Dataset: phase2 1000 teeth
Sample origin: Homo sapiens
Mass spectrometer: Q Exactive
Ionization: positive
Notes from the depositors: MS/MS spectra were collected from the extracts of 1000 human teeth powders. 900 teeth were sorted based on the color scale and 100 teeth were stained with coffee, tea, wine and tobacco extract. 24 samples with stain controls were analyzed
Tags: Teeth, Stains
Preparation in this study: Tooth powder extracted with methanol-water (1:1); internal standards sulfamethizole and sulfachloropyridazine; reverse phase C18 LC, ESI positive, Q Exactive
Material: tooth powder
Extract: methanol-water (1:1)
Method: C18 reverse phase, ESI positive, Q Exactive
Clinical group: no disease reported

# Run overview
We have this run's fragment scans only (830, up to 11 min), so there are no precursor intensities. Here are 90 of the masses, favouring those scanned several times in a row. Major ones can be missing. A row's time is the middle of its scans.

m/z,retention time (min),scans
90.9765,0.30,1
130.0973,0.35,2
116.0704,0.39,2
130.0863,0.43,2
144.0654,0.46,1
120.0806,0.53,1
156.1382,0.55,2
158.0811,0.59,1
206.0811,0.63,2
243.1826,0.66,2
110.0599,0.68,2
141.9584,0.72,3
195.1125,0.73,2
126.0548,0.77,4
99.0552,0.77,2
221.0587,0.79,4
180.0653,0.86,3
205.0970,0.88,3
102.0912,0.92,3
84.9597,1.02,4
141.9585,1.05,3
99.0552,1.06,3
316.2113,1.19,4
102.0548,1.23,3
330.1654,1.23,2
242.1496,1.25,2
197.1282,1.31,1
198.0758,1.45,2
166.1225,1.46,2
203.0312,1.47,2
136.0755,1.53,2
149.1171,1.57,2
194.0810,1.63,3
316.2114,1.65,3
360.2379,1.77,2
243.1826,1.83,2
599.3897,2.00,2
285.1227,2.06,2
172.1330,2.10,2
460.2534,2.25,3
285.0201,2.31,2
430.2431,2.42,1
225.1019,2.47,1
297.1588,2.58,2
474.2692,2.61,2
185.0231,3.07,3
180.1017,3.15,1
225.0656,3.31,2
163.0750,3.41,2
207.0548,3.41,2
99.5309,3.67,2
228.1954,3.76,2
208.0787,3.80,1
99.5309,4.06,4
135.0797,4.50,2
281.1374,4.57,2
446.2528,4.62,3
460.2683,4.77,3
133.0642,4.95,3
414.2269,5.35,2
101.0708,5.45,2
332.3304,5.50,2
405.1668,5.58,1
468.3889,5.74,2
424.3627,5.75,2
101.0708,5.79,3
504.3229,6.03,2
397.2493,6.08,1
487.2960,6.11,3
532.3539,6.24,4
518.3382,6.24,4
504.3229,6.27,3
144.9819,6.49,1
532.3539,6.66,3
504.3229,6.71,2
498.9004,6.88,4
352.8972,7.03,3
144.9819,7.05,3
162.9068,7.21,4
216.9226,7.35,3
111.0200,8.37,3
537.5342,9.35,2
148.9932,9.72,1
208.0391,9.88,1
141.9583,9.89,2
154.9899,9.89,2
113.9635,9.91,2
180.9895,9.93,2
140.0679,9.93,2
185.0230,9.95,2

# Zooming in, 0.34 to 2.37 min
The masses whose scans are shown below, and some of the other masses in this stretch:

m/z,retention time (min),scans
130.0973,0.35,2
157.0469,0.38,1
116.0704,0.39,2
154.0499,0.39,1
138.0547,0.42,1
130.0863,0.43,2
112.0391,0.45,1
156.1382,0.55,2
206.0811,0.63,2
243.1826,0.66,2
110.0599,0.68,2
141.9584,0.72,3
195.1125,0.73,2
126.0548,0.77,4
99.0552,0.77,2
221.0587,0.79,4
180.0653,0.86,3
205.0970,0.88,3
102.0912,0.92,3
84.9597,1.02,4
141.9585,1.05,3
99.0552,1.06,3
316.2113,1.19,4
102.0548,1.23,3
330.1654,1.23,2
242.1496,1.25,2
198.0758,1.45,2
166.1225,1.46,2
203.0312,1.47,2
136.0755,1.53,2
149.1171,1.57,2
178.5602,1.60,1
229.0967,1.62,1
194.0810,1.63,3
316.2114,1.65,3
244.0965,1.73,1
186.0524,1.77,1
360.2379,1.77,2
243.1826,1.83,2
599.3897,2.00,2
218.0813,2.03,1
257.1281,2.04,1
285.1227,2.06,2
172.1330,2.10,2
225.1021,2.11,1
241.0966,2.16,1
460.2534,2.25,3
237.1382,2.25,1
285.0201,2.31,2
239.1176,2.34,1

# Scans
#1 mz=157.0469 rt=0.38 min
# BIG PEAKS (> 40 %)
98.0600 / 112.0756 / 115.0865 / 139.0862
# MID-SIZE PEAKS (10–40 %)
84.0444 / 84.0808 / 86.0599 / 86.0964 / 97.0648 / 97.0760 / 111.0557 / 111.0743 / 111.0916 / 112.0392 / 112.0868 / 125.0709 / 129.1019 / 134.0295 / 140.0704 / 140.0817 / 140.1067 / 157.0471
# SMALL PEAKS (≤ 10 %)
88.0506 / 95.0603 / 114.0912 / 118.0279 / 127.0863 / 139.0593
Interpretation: Small ions: 112.0392 C5H6NO2+, 111.0557 C5H7N2O+, 84.0444 C4H6NO+. Possible markers: 84.0444 (glutamate or glutamine fragment).

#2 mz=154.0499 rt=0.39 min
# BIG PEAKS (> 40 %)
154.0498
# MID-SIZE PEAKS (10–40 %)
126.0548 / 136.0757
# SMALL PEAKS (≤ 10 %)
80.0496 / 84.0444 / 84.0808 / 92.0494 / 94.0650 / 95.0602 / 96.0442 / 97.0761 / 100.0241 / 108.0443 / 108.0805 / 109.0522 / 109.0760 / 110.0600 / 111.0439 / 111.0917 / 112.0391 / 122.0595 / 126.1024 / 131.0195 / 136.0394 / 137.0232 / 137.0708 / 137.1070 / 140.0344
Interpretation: C7H8NO3+; most likely C7H7NO3 as [M+H]+. No structure assigned. Estimated probability 0.88.
Peak assignments: 80.0496 = C5H6N+ loss of C2H2O3 | 84.0444 = C4H6NO+ loss of C3H2O2 | 92.0494 = C6H6N+ loss of CH2O3 | 96.0442 = C5H6NO+ loss of C2H2O2 | 108.0443 = C6H6NO+ loss of CH2O2 | 110.0600 = C6H8NO+ loss of CO2 | 111.0439 = C6H7O2+ loss of HNCO | 126.0548 = C6H8NO2+ loss of CO | 136.0394 = C7H6NO2+ loss of H2O | 140.0344 = C6H6NO3+ loss of CH2 | 154.0498 = precursor

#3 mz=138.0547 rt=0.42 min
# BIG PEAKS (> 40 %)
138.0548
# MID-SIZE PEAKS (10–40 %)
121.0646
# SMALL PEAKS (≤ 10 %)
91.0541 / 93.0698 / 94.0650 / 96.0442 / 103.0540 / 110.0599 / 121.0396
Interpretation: Ion formula C7H8NO2+; adduct and structure open.

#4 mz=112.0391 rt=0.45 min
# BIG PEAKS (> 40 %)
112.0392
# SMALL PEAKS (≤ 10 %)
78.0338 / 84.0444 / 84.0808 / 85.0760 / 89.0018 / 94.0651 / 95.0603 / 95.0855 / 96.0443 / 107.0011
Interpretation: C5H6NO2+; most likely C5H5NO2 as [M+H]+. No structure assigned.

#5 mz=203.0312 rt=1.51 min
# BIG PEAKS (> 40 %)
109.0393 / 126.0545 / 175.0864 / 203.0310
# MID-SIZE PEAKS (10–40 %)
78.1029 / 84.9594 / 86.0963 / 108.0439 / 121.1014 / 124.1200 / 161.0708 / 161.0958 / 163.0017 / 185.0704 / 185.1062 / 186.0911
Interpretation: Small ions: 109.0393 C5H5N2O+.

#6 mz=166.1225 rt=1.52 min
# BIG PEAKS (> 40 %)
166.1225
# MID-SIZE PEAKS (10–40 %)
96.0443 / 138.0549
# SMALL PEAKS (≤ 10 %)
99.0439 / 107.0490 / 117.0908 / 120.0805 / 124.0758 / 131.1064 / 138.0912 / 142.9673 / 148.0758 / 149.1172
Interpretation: Ion formula probably C10H16NO+. Estimated probability 0.58.
Peak assignments: 96.0443 = C5H6NO+ loss of C5H10 | 107.0490 = C7H7O+ loss of C3H9N | 120.0805 = C8H10N+ loss of C2H6O | 124.0758 = C7H10NO+ loss of C3H6 | 138.0912 = C8H12NO+ loss of C2H4 | 166.1225 = precursor

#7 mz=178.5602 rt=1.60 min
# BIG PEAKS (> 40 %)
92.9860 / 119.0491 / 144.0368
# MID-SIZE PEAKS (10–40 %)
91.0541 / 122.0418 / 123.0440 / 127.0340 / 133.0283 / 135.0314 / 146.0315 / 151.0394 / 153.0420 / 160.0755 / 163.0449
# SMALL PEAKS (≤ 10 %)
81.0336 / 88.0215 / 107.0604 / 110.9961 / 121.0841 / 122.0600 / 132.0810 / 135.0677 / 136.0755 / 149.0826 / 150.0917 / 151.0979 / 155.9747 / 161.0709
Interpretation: Not annotated.

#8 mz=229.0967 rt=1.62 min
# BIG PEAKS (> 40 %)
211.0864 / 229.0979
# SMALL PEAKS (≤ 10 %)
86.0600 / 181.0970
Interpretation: C13H13N2O2+; most likely C13H12N2O2 as [M+H]+. No structure assigned. Estimated probability 0.82.
Peak assignments: 86.0600 = C4H8NO+ loss of C9H5NO | 211.0864 = C13H11N2O+ loss of H2O | 229.0979 = precursor

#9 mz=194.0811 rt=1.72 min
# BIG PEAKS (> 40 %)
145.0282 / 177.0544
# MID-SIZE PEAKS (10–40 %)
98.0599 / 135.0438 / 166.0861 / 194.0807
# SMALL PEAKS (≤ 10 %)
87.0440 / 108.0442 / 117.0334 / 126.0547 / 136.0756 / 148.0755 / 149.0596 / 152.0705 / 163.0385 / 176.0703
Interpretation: Level 3: C10H11NO3 | [M+H]+ | Ferulamide or isomer | COc1cc(C=CC(N)=O)ccc1O. Class: Phenylpropanoids and polyketides > Cinnamic acids and derivatives.
Peak assignments: 117.0334 = C8H5O+ loss of C2H7NO2 | 135.0438 = C8H7O2+ loss of C2H5NO | 145.0282 = C9H5O2+ | 149.0596 = C9H9O2+ loss of CH3NO | 152.0705 = C8H10NO2+ loss of C2H2O | 163.0385 = C9H7O3+ loss of CH5N | 177.0544 = C10H9O3+ loss of NH3 | 194.0807 = precursor

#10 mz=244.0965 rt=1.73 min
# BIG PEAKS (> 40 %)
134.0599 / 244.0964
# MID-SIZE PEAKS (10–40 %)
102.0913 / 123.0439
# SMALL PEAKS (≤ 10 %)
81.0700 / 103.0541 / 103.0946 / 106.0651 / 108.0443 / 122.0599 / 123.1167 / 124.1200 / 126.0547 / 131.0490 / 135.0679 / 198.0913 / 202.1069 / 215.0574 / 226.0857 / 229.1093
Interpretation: C14H14NO3+; most likely C14H13NO3 as [M+H]+. No structure assigned. Estimated probability 0.76.
Peak assignments: 106.0651 = C7H8N+ loss of C7H6O3 | 108.0443 = C6H6NO+ loss of C8H8O2 | 122.0599 = C7H8NO+ loss of C7H6O2 | 123.0439 = C7H7O2+ loss of C7H7NO | 126.0547 = C6H8NO2+ loss of C8H6O | 134.0599 = C8H8NO+ loss of C6H6O2 | 198.0913 = C13H12NO+ loss of CH2O2 | 244.0964 = precursor

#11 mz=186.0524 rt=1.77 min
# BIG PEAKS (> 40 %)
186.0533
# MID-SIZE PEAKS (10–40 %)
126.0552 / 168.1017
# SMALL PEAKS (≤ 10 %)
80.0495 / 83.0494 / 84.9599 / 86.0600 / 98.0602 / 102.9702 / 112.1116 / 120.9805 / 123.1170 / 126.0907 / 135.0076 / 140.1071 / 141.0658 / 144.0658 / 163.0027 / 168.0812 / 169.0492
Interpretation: Ion formula C9H9NNaO2+; adduct and structure open. Another ion of the same compound would help confirm this.

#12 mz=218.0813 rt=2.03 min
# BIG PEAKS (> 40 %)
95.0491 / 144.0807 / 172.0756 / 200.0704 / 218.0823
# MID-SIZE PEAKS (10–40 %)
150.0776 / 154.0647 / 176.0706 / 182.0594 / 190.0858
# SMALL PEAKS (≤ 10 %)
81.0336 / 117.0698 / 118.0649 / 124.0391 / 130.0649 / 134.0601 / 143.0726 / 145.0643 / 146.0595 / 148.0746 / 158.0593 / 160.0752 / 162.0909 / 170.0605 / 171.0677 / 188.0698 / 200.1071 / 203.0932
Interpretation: Ion formula C12H12NO3+; adduct and structure open. Estimated probability 0.99.
Peak assignments: 95.0491 = C6H7O+ loss of C6H5NO2 | 117.0698 = C9H9+ loss of C3H3NO3 | 130.0649 = C9H8N+ loss of C3H4O3 | 144.0807 = C10H10N+ loss of C2H2O3 | 146.0595 = C9H8NO+ loss of C3H4O2 | 154.0647 = C11H8N+ loss of CH2O2 + H2O | 158.0593 = C10H8NO+ loss of C2H4O2 | 162.0909 = C10H12NO+ loss of C2O2 | 172.0756 = C11H10NO+ loss of CH2O2 | 176.0706 = C10H10NO2+ loss of C2H2O | 182.0594 = C12H8NO+ loss of 2 H2O | 188.0698 = C11H10NO2+ loss of CH2O | 190.0858 = C11H12NO2+ loss of CO | 200.0704 = C12H10NO2+ loss of H2O | 218.0823 = precursor

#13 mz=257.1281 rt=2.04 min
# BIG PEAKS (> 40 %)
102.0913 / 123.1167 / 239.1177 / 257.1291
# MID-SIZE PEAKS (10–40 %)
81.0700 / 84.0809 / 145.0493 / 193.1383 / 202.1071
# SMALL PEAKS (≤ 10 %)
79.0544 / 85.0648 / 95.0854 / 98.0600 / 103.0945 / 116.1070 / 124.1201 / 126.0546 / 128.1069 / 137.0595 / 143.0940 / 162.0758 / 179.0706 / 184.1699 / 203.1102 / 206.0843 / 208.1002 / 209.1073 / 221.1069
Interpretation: Ion formula C15H17N2O2+; adduct and structure open. Estimated probability 1.00.
Peak assignments: 81.0700 = C6H9+ loss of C9H8N2O2 | 84.0809 = C5H10N+ loss of C10H7NO2 | 85.0648 = C5H9O+ loss of C10H8N2O | 95.0854 = C7H11+ loss of C8H6N2O2 | 98.0600 = C5H8NO+ loss of C10H9NO | 102.0913 = C5H12NO+ loss of C10H5NO | 137.0595 = C8H9O2+ loss of C7H8N2 | 209.1073 = C14H13N2+ loss of CH4O2 | 221.1069 = C15H13N2+ loss of 2 H2O | 239.1177 = C15H15N2O+ loss of H2O | 257.1291 = precursor

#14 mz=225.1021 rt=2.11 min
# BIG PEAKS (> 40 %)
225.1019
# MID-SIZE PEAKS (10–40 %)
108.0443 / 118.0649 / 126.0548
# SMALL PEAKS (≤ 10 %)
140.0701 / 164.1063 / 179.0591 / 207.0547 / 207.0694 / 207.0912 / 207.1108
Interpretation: Ion formula C14H13N2O+; adduct and structure open. Estimated probability 0.98.
Peak assignments: 108.0443 = C6H6NO+ loss of C8H7N | 118.0649 = C8H8N+ loss of C6H5NO | 207.0912 = C14H11N2+ loss of H2O | 225.1019 = precursor

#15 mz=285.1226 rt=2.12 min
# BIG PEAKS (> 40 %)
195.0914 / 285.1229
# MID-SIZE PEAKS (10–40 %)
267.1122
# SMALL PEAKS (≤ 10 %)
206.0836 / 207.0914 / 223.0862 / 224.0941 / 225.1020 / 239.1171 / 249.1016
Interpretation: C16H17N2O3+; most likely C16H16N2O3 as [M+H]+. No structure assigned. Estimated probability 0.95.
Peak assignments: 195.0914 = C13H11N2+ loss of C3H6O3 | 207.0914 = C14H11N2+ loss of C2H6O3 | 225.1020 = C14H13N2O+ loss of C2H4O2 | 267.1122 = C16H15N2O2+ loss of H2O | 285.1229 = precursor
Chance of each structure for C16H16N2O3 [M+H]+: 0.34 5-(9H-pyrido[3,4-b]indol-1-yl)pent-4-ene-1,2,3-triol, OCC(O)C(O)C=Cc1nccc2c1[nH]c1ccccc12 | 0.20 4-benzo[g]quinoxalin-3-ylbutane-1,2,3-triol, OCC(O)C(O)Cc1cnc2cc3ccccc3cc2n1 | 0.46 not listed

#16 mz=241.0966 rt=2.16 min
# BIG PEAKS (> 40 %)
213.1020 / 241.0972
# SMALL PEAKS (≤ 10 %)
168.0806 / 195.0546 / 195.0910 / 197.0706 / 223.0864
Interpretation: C14H13N2O2+; most likely C14H12N2O2 as [M+H]+. No structure assigned. Estimated probability 0.95.
Peak assignments: 168.0806 = C12H10N+ loss of C2H3NO2 | 195.0546 = C12H7N2O+ loss of C2H6O | 195.0910 = C13H11N2+ loss of CH2O2 | 213.1020 = C13H13N2O+ loss of CO | 223.0864 = C14H11N2O+ loss of H2O | 241.0972 = precursor
Chance of each structure for C14H12N2O2 [M+H]+: 0.38 1-Ethyl-beta-carboline-3-carboxylic acid, CCc1nc(C(=O)O)cc2c1[nH]c1ccccc12 | 0.04 1,4-dimethyl-5H-pyrido[4,3-b]indole-3-carboxylic acid, Cc1c(C(=O)O)nc(C)c2c1[nH]c1ccccc12 | 0.58 not listed

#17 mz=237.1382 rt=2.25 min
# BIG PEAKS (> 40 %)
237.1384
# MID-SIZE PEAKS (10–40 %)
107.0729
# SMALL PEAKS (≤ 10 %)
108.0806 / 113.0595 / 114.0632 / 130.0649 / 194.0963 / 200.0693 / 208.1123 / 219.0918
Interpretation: Ion formula C16H17N2+; adduct and structure open. Estimated probability 0.99.
Peak assignments: 107.0729 = C7H9N+• | 108.0806 = C7H10N+ loss of C9H7N | 130.0649 = C9H8N+ loss of C7H9N | 194.0963 = C14H12N+ loss of C2H5N | 208.1123 = C15H14N+ loss of CH3N | 237.1384 = precursor

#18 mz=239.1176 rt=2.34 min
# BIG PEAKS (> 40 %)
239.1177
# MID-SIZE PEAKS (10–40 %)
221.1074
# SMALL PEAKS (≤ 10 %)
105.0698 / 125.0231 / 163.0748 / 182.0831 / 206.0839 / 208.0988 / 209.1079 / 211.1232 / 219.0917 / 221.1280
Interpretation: C15H15N2O+; most likely C15H14N2O as [M+H]+. No structure assigned. Estimated probability 0.84.
Peak assignments: 105.0698 = C8H9+ loss of C7H6N2O | 182.0831 = C12H10N2+• | 206.0839 = C14H10N2+• | 208.0988 = C14H12N2+• | 209.1079 = C14H13N2+ loss of CH2O | 211.1232 = C14H15N2+ loss of CO | 221.1074 = C15H13N2+ loss of H2O | 239.1177 = precursor

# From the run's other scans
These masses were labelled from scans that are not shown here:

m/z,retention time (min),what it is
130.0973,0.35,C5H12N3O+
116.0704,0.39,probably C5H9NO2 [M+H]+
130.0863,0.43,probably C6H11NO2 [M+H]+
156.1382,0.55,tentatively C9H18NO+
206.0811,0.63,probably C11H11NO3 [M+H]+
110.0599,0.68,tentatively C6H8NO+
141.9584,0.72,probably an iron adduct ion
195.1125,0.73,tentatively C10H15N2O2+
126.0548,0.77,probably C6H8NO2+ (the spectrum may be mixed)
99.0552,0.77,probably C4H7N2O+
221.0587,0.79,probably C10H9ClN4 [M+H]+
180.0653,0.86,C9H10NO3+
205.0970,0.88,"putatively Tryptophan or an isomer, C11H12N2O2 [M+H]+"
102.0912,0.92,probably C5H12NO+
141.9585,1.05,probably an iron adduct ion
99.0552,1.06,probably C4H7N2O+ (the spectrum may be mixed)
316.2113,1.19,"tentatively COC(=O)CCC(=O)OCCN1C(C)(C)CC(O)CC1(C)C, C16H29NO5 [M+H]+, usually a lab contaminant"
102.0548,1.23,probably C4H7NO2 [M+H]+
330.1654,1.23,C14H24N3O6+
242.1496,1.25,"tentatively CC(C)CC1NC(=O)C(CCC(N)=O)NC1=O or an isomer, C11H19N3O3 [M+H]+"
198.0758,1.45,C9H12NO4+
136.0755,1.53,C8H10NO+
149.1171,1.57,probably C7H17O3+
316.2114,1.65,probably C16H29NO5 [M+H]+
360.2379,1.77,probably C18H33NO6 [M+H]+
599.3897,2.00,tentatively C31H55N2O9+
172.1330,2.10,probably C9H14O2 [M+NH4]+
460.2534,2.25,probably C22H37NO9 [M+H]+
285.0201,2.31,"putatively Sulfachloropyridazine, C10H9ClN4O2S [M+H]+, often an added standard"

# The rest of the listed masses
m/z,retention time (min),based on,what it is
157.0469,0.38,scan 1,unknown
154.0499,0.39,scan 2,probably C7H7NO3 [M+H]+
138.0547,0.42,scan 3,probably C7H8NO2+
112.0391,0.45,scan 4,probably C5H5NO2 [M+H]+
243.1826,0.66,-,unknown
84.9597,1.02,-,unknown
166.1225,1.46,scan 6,tentatively C10H16NO+
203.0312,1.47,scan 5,unknown
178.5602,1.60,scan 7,unknown
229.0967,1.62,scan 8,probably C13H12N2O2 [M+H]+
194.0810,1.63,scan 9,"tentatively Ferulamide or an isomer, C10H11NO3 [M+H]+"
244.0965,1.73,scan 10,probably C14H13NO3 [M+H]+
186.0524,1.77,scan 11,probably C9H9NNaO2+
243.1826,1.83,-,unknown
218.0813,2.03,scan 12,C12H12NO3+
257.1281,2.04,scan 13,C15H17N2O2+
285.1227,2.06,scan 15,probably C16H16N2O3 [M+H]+
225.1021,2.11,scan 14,C14H13N2O+
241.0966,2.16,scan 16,probably C14H12N2O2 [M+H]+
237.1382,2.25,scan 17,C16H17N2+
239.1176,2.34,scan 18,probably C15H14N2O [M+H]+